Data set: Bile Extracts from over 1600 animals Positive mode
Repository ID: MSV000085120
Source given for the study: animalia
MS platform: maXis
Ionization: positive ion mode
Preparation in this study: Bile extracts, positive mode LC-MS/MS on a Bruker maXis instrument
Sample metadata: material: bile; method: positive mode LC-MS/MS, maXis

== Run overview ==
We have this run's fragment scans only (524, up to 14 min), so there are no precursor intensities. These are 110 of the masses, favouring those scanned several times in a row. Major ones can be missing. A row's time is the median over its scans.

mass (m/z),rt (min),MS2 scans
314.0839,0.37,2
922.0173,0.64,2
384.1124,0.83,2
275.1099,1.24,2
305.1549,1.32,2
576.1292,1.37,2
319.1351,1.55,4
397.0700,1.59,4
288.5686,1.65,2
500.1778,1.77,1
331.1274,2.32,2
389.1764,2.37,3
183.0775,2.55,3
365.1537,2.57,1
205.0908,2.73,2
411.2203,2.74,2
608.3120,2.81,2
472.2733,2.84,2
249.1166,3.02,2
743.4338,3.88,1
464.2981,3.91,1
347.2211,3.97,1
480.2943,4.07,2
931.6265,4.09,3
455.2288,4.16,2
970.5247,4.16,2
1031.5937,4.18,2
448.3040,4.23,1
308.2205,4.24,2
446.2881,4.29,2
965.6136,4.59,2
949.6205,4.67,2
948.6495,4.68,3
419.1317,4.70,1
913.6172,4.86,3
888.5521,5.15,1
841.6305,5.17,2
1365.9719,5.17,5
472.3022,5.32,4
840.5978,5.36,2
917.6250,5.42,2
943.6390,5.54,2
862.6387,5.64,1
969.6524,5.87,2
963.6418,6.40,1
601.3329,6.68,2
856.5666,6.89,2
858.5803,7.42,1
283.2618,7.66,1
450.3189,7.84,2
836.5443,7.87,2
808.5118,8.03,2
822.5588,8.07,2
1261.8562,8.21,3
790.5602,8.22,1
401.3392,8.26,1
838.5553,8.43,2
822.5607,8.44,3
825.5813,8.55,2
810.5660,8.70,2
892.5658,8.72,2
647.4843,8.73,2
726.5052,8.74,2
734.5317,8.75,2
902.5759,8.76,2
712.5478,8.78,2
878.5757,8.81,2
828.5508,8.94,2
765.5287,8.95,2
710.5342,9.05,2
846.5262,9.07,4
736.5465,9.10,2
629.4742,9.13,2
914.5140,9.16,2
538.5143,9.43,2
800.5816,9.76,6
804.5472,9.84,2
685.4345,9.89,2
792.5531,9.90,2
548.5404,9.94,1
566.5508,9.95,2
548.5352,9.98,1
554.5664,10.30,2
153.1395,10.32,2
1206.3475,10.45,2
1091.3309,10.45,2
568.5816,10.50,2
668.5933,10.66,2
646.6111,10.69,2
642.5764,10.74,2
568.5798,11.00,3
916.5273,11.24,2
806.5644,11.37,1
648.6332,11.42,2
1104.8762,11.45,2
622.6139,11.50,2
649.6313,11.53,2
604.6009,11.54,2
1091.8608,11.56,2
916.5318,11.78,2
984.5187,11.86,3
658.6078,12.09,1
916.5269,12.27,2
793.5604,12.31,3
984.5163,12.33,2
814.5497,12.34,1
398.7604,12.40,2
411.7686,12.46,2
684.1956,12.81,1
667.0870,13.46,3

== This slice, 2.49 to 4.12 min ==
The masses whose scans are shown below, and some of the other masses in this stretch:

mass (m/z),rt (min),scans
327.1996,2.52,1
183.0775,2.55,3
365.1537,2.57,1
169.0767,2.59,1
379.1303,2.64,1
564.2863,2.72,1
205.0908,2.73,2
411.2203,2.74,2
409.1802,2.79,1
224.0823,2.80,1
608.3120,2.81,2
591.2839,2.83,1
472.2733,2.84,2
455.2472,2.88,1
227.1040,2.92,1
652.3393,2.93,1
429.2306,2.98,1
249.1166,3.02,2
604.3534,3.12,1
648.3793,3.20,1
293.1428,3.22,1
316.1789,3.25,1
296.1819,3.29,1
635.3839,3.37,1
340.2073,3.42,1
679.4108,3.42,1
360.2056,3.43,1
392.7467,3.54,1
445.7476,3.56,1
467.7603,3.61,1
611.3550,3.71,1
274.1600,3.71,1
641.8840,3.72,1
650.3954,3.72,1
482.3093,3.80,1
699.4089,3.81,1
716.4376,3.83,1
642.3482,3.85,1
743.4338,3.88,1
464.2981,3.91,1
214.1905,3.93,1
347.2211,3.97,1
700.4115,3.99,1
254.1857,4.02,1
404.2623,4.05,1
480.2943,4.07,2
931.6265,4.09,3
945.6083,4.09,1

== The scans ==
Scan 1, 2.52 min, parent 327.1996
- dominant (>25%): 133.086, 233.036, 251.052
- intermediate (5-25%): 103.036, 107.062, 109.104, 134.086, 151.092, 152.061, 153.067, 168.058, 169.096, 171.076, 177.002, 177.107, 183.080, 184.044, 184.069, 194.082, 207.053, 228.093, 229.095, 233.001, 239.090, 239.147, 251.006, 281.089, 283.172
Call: [M+H]+ of C14H30O8; best candidate, uncertain: heptaethylene glycol, OCCOCCOCCOCCOCCOCCOCCO.

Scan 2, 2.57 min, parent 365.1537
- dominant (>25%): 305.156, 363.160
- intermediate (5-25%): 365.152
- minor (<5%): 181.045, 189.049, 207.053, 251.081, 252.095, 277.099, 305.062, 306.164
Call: Comes out with scan 1, and the two masses fit one molecule, C14H30O8, as [M+H]+ there and [M+K]+ here. Going by this scan only: Ion formula probably C17H26NaO7+. Another ion of the same compound would help confirm this. Some main peaks are unassigned, so the spectrum may be mixed.

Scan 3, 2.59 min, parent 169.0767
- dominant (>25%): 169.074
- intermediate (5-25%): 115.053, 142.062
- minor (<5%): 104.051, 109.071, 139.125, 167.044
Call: Ion C11H9N2+, likely [M+H]+ of C11H8N2; structure open. This scan alone may not settle the call. Estimated probability 0.92.
Assigned peaks: 169.074 = C11H9N2+ precursor | 115.053 = C9H7+ (loss of C2H2N2) | 104.051 = C7H6N+ (loss of C4H3N)
Possible structures for C11H8N2 [M+H]+ (probability): Norharman, c1ccc2c(c1)[nH]c1cnccc12: 16% | 5-Carboline, c1ccc2c(c1)[nH]c1ccncc12: 6% | Carboline, c1ccc2c(c1)[nH]c1ncccc12: 3% | something else: 75%

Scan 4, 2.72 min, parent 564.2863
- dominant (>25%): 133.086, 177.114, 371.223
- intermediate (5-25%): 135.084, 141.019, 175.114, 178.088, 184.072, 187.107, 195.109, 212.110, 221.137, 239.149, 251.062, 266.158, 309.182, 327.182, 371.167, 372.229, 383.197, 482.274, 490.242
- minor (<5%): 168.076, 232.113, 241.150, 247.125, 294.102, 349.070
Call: Ion formula C22H46NO15+; adduct and structure open. This scan alone may not settle the call. Estimated probability 0.95.
Assigned peaks: 371.223 = C16H35O9+ | 309.182 = C21H25O2+ | 266.158 = C11H24NO6+ | 239.149 = C10H23O6+ | 232.113 = C17H14N+ | 221.137 = C10H21O5+ | 141.019 = C6H5O4+ | 133.086 = C6H13O3+

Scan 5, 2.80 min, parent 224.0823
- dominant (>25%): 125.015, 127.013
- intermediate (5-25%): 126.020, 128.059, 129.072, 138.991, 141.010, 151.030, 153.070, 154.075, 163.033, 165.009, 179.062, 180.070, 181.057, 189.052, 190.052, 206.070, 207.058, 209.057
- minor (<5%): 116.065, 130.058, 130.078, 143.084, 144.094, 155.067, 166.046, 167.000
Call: Ion formula C12H15ClNO+; adduct and structure open. This scan alone may not settle the call. Estimated probability 0.97.
Assigned peaks: 207.058 = C12H12ClO+ (loss of NH3) | 179.062 = C11H12Cl+ (loss of CH3NO) | 165.009 = C9H6ClO+ (loss of C3H9N) | 151.030 = C9H8Cl+ (loss of C3H7NO) | 141.010 = C7H6ClO+ (loss of C5H9N) | 125.015 = C7H6Cl+ (loss of C5H9NO)

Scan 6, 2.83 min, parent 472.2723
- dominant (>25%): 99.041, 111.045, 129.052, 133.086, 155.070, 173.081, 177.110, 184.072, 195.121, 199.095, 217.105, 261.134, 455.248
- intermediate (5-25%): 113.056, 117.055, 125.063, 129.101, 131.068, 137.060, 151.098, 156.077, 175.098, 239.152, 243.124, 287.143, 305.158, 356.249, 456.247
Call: Losses from the precursor: NH3 to 455.248. By mass alone: 111.045 C6H7O2+.

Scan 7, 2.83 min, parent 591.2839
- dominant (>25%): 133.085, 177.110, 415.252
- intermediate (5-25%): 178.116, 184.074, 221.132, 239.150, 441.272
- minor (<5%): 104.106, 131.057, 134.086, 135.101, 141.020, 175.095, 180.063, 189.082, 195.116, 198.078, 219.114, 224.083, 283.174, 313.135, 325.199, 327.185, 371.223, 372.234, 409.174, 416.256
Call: Ion C24H47O16+, likely [M+H]+ of C24H46O16; structure open. Estimated probability 0.74.
Assigned peaks: 441.272 = C20H41O10+ | 415.252 = C18H39O10+ | 283.174 = C12H27O7+ | 239.150 = C10H23O6+ | 221.132 = C17H17+ | 175.095 = C8H15O4+ | 133.085 = C6H13O3+
Possible structures for C24H46O16 [M+H]+ (probability): O=C(O)C1OC(OCCOCCOCCOCCOCCOCCOCCOCCOCCO)C(O)C(O)C1O (in silico): 17% | something else: 83%

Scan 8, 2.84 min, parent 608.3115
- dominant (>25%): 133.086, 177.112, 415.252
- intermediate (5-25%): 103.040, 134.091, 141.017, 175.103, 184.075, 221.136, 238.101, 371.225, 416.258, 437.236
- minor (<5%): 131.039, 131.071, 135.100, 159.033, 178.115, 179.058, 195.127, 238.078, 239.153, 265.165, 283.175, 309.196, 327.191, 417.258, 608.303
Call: Elutes with scan 7, and the two masses fit one molecule, C24H46O16, as [M+H]+ there and [M+NH4]+ here. That would make the ion C24H50NO16+.
Assigned peaks: 415.252 = C18H39O10+ | 371.225 = C16H35O9+ | 265.165 = C12H25O6+ | 221.136 = C10H21O5+ | 177.112 = C8H17O4+ | 141.017 = C6H5O4+ | 133.086 = C6H13O3+ | 131.071 = C6H11O3+ | 103.040 = C4H7O3+

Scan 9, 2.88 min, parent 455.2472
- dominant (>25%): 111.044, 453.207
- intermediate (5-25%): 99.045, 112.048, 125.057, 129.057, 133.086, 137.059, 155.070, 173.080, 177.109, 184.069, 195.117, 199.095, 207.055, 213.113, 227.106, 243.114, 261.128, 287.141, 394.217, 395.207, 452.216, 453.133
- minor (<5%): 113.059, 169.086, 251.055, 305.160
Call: Ion formula probably C20H39O11+. Another ion of the same compound would help confirm this.

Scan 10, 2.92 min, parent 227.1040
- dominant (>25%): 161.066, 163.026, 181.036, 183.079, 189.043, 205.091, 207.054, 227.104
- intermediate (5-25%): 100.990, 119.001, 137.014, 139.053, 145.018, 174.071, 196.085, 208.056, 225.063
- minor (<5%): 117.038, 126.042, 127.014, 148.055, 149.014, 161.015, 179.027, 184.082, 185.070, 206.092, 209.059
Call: Ion formula probably C15H15O2+. This scan alone may not settle the call. Some main peaks are unassigned, so the spectrum may be mixed.

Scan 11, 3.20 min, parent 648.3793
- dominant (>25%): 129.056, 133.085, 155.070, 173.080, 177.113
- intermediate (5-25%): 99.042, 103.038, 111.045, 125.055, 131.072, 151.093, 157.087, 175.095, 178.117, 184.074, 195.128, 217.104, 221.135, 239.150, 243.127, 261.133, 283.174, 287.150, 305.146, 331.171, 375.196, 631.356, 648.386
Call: Ion C28H58NO15+, likely [M+NH4]+ of C28H54O15; structure open. Estimated probability 0.75.
Assigned peaks: 648.386 = C28H58NO15+ precursor | 631.356 = C28H55O15+ (loss of NH3) | 331.171 = C23H23O2+ | 287.150 = C14H23O6+ | 283.174 = C12H27O7+ | 261.133 = C12H21O6+ | 239.150 = C10H23O6+ | 177.113 = C8H17O4+ | 175.095 = C8H15O4+ | 173.080 = C8H13O4+ | 157.087 = C8H13O3+ | 155.070 = C8H11O3+ | 133.085 = C6H13O3+ | 129.056 = C6H9O3+ | 111.045 = C6H7O2+ | 103.038 = C4H7O3+ | 99.042 = C5H7O2+

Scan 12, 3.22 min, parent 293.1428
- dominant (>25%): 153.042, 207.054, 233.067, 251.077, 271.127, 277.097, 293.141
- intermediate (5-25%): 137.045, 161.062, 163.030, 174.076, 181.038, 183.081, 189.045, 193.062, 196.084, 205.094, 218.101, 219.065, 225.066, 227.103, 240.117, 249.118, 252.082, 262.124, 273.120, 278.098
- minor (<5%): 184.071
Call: Probably not a sample metabolite as such: calcium adduct ion, CaC15H25O3+. Estimated probability 0.55.

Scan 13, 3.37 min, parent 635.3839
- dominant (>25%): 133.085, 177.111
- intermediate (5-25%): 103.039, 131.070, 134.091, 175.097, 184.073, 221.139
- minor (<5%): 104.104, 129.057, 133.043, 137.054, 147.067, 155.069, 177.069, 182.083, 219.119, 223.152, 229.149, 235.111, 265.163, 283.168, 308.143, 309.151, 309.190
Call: [M+H]+ of C28H58O15; best candidate, uncertain: HO-PEG14-OH, OCCOCCOCCOCCOCCOCCOCCOCCOCCOCCOCCOCCOCCOCCO. Estimated probability 0.56.
Assigned peaks: 221.139 = C10H21O5+ | 177.111 = C8H17O4+ | 175.097 = C8H15O4+ | 133.085 = C6H13O3+ | 131.070 = C6H11O3+ | 103.039 = C4H7O3+
Possible structures for C28H58O15 [M+H]+ (probability): HO-PEG14-OH, OCCOCCOCCOCCOCCOCCOCCOCCOCCOCCOCCOCCOCCOCCO: 56% | something else: 44%

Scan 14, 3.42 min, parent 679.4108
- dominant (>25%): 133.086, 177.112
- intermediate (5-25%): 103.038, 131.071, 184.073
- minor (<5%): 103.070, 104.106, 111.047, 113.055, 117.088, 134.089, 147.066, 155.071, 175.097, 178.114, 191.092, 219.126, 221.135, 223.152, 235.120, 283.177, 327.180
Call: [M+H]+ of C30H62O16; best candidate, uncertain: HO-PEG15-OH, OCCOCCOCCOCCOCCOCCOCCOCCOCCOCCOCCOCCOCCOCCOCCO. Estimated probability 0.58.
Assigned peaks: 177.112 = C8H17O4+ | 175.097 = C8H15O4+ | 133.086 = C6H13O3+ | 131.071 = C6H11O3+ | 103.038 = C4H7O3+
Possible structures for C30H62O16 [M+H]+ (probability): HO-PEG15-OH, OCCOCCOCCOCCOCCOCCOCCOCCOCCOCCOCCOCCOCCOCCOCCO: 58% | something else: 42%

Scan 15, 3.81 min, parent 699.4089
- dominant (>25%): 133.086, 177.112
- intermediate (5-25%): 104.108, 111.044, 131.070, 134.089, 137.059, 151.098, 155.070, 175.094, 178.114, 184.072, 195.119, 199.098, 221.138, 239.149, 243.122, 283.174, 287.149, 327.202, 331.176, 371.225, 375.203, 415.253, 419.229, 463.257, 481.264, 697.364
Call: By mass alone: 104.108 C5H14NO+. Tentative formulas, best first: C40H59O10+ 0.27.

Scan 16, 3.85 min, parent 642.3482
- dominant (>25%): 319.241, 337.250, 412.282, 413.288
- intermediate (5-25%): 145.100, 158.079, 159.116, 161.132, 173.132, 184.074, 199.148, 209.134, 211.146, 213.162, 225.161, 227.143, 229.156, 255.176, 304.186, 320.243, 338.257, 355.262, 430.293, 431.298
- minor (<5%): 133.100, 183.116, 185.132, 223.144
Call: [M+H]+ of C32H51NO12; a weak lead is CC(CCC(=O)NCC(=O)O)C1CCC2C3C(O)CC4CC(OC5OC(C(=O)O)C(O)C(O)C5O)CCC4(C)C3CC(O)C12C or something close to it. Estimated probability 0.52.
Assigned peaks: 430.293 = C26H40NO4+ | 412.282 = C26H38NO3+ | 355.262 = C24H35O2+ | 337.250 = C24H33O+ | 319.241 = C24H31+ | 255.176 = C18H23O+ | 227.143 = C16H19O+ | 213.162 = C16H21+ | 209.134 = C16H17+ | 199.148 = C15H19+ | 185.132 = C14H17+ | 183.116 = C14H15+ | 173.132 = C13H17+ | 161.132 = C12H17+ | 159.116 = C12H15+ | 145.100 = C11H13+ | 133.100 = C10H13+
Possible structures for C32H51NO12 [M+H]+ (probability): CC(CCC(=O)NCC(=O)O)C1CCC2C3C(O)CC4CC(OC5OC(C(=O)O)C(O)C(O)C5O)CCC4(C)C3CC(O)C12C: 9% | CC(CCC(=O)NCC(=O)O)C1CCC2C3CCC4CC(OC5OC(C(=O)O)C(O)C(O)C5O)CC(O)C4(C)C3CC(O)C12C: 4% | CC(CCC(=O)NCC(=O)O)C1CCC2C3C(O)CC4CC(O)CCC4(C)C3CC(OC3OC(C(=O)O)C(O)C(O)C3O)C12C (in silico): 3% | something else: 84%

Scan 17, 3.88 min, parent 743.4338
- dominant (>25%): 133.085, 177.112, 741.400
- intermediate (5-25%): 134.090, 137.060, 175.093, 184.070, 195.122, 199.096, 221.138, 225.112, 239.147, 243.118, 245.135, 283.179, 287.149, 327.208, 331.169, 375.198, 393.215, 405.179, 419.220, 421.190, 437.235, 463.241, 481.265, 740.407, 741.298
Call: Ion formula probably C42H63O11+. Estimated probability 0.54.
Assigned peaks: 481.265 = C22H41O11+ | 419.220 = C27H31O4+ | 393.215 = C18H33O9+ | 331.169 = C23H23O2+ | 327.208 = C25H27+ | 287.149 = C14H23O6+ | 243.118 = C19H15+ | 239.147 = C10H23O6+ | 225.112 = C12H17O4+ | 199.096 = C10H15O4+ | 195.122 = C8H19O5+ | 137.060 = C8H9O2+

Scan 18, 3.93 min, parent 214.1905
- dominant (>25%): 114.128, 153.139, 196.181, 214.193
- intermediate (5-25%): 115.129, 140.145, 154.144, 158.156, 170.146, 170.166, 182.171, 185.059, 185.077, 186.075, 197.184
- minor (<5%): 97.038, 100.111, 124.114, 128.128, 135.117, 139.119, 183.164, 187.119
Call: Losses from the precursor: H2O to 196.181. Tentative formulas, best first: C11H24N3O+ 0.83. Top candidate: [M+H]+ of C11H23N3O. Assuming C11H24N3O+: peaks explained: 196.181 C11H22N3+, 153.139 C9H17N2+, 140.145 C9H18N+, 114.128 C7H16N+.

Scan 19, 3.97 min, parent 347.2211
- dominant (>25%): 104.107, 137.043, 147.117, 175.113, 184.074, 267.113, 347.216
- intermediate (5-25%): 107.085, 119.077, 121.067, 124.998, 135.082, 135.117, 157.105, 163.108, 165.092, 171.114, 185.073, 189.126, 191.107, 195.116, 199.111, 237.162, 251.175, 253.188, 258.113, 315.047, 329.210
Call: Losses from the precursor: H2O to 329.210. By mass alone: 147.117 C11H15+, 135.117 C10H15+, 104.107 C5H14NO+. Possible markers: 104.107 (choline).

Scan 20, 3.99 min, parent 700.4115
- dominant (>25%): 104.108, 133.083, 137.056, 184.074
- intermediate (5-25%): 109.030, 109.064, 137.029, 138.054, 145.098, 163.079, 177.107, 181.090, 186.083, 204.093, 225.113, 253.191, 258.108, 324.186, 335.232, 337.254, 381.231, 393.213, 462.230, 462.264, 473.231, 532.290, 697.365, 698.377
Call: By mass alone: 104.108 C5H14NO+. Possible markers: 104.108 (choline).

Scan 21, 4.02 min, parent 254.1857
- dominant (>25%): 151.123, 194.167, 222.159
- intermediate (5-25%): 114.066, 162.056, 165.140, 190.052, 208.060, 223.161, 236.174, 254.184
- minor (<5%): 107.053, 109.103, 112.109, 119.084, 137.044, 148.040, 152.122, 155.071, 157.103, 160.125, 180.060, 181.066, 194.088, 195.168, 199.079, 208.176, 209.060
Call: Losses from the precursor: CH4O to 222.159. Tentative formulas, best first: C13H24N3O2+ 0.82. Top candidate: [M+H]+ of C13H23N3O2. Assuming C13H24N3O2+: assigned product ions: 236.174 C13H22N3O+, 222.159 C12H20N3O+, 151.123 C9H15N2+, 114.066 C4H8N3O+.

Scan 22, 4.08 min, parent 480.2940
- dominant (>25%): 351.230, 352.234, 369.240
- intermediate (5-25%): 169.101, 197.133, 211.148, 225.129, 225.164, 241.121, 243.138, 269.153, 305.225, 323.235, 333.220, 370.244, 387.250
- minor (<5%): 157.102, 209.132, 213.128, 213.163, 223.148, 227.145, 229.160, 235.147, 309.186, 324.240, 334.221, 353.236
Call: Ion formula probably C26H42NO7+. Estimated probability 0.69. Likely class: Steroids and steroid derivatives.
Assigned peaks: 387.250 = C24H35O4+ (loss of C2H7NO3) | 369.240 = C24H33O3+ | 351.230 = C24H31O2+ | 333.220 = C24H29O+ | 323.235 = C23H31O+ | 305.225 = C23H29+ | 243.138 = C16H19O2+ | 241.121 = C16H17O2+ | 235.147 = C18H19+ | 229.160 = C16H21O+ | 227.145 = C16H19O+ | 225.164 = C17H21+ | 225.129 = C16H17O+ | 223.148 = C17H19+ | 213.163 = C16H21+ | 213.128 = C15H17O+ | 211.148 = C16H19+ | 209.132 = C16H17+ | 197.133 = C15H17+ | 169.101 = C13H13+ | 157.102 = C12H13+

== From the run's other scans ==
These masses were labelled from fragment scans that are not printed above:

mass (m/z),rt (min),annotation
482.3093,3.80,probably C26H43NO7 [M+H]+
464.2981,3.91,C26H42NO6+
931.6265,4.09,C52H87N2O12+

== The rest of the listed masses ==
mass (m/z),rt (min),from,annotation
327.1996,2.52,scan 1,"tentatively heptaethylene glycol, C14H30O8 [M+H]+, usually a lab contaminant"
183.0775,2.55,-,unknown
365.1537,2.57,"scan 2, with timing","tentatively C17H26NaO7+ (the spectrum may be mixed), though it may just be [M+K]+ of the molecule that gives 327.1996 (tentatively heptaethylene glycol), usually a lab contaminant"
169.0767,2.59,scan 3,probably C11H8N2 [M+H]+
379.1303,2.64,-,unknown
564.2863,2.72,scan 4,probably C22H46NO15+
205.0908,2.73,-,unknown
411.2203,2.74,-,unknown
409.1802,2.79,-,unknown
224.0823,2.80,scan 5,probably C12H15ClNO+
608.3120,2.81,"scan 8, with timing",probably [M+NH4]+ of the molecule that gives 591.2839 (C24H46O16)
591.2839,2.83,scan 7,probably C24H46O16 [M+H]+
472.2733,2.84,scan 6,unknown
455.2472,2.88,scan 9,tentatively C20H39O11+
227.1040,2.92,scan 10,tentatively C15H15O2+ (the spectrum may be mixed)
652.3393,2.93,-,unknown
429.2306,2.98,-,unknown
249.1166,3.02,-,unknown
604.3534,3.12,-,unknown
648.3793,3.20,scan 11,probably C28H54O15 [M+NH4]+
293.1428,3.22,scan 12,probably a calcium adduct ion
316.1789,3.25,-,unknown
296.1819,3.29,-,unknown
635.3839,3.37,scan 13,"tentatively HO-PEG14-OH, C28H58O15 [M+H]+, usually a lab contaminant"
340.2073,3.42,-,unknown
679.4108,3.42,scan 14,"tentatively HO-PEG15-OH, C30H62O16 [M+H]+, usually a lab contaminant"
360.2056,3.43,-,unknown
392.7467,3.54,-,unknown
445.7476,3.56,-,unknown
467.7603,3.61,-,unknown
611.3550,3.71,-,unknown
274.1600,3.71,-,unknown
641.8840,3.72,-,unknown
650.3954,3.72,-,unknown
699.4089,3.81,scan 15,unknown
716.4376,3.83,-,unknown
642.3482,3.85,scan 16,"tentatively CC(CCC(=O)NCC(=O)O)C1CCC2C3C(O)CC4CC(OC5OC(C(=O)O)C(O)C(O)C5O)CCC4(C)C3CC(O)C12C or an isomer, C32H51NO12 [M+H]+"
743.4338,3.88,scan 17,tentatively C42H63O11+
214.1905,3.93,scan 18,unknown
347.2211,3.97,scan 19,unknown
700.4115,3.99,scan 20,unknown
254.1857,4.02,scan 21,unknown
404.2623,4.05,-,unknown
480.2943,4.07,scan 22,tentatively C26H42NO7+
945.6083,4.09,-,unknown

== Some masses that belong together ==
- At 2.83 min, 2 masses probably come from one molecule, C24H46O16: 591.2839 [M+H]+ and 608.3120 [M+NH4]+.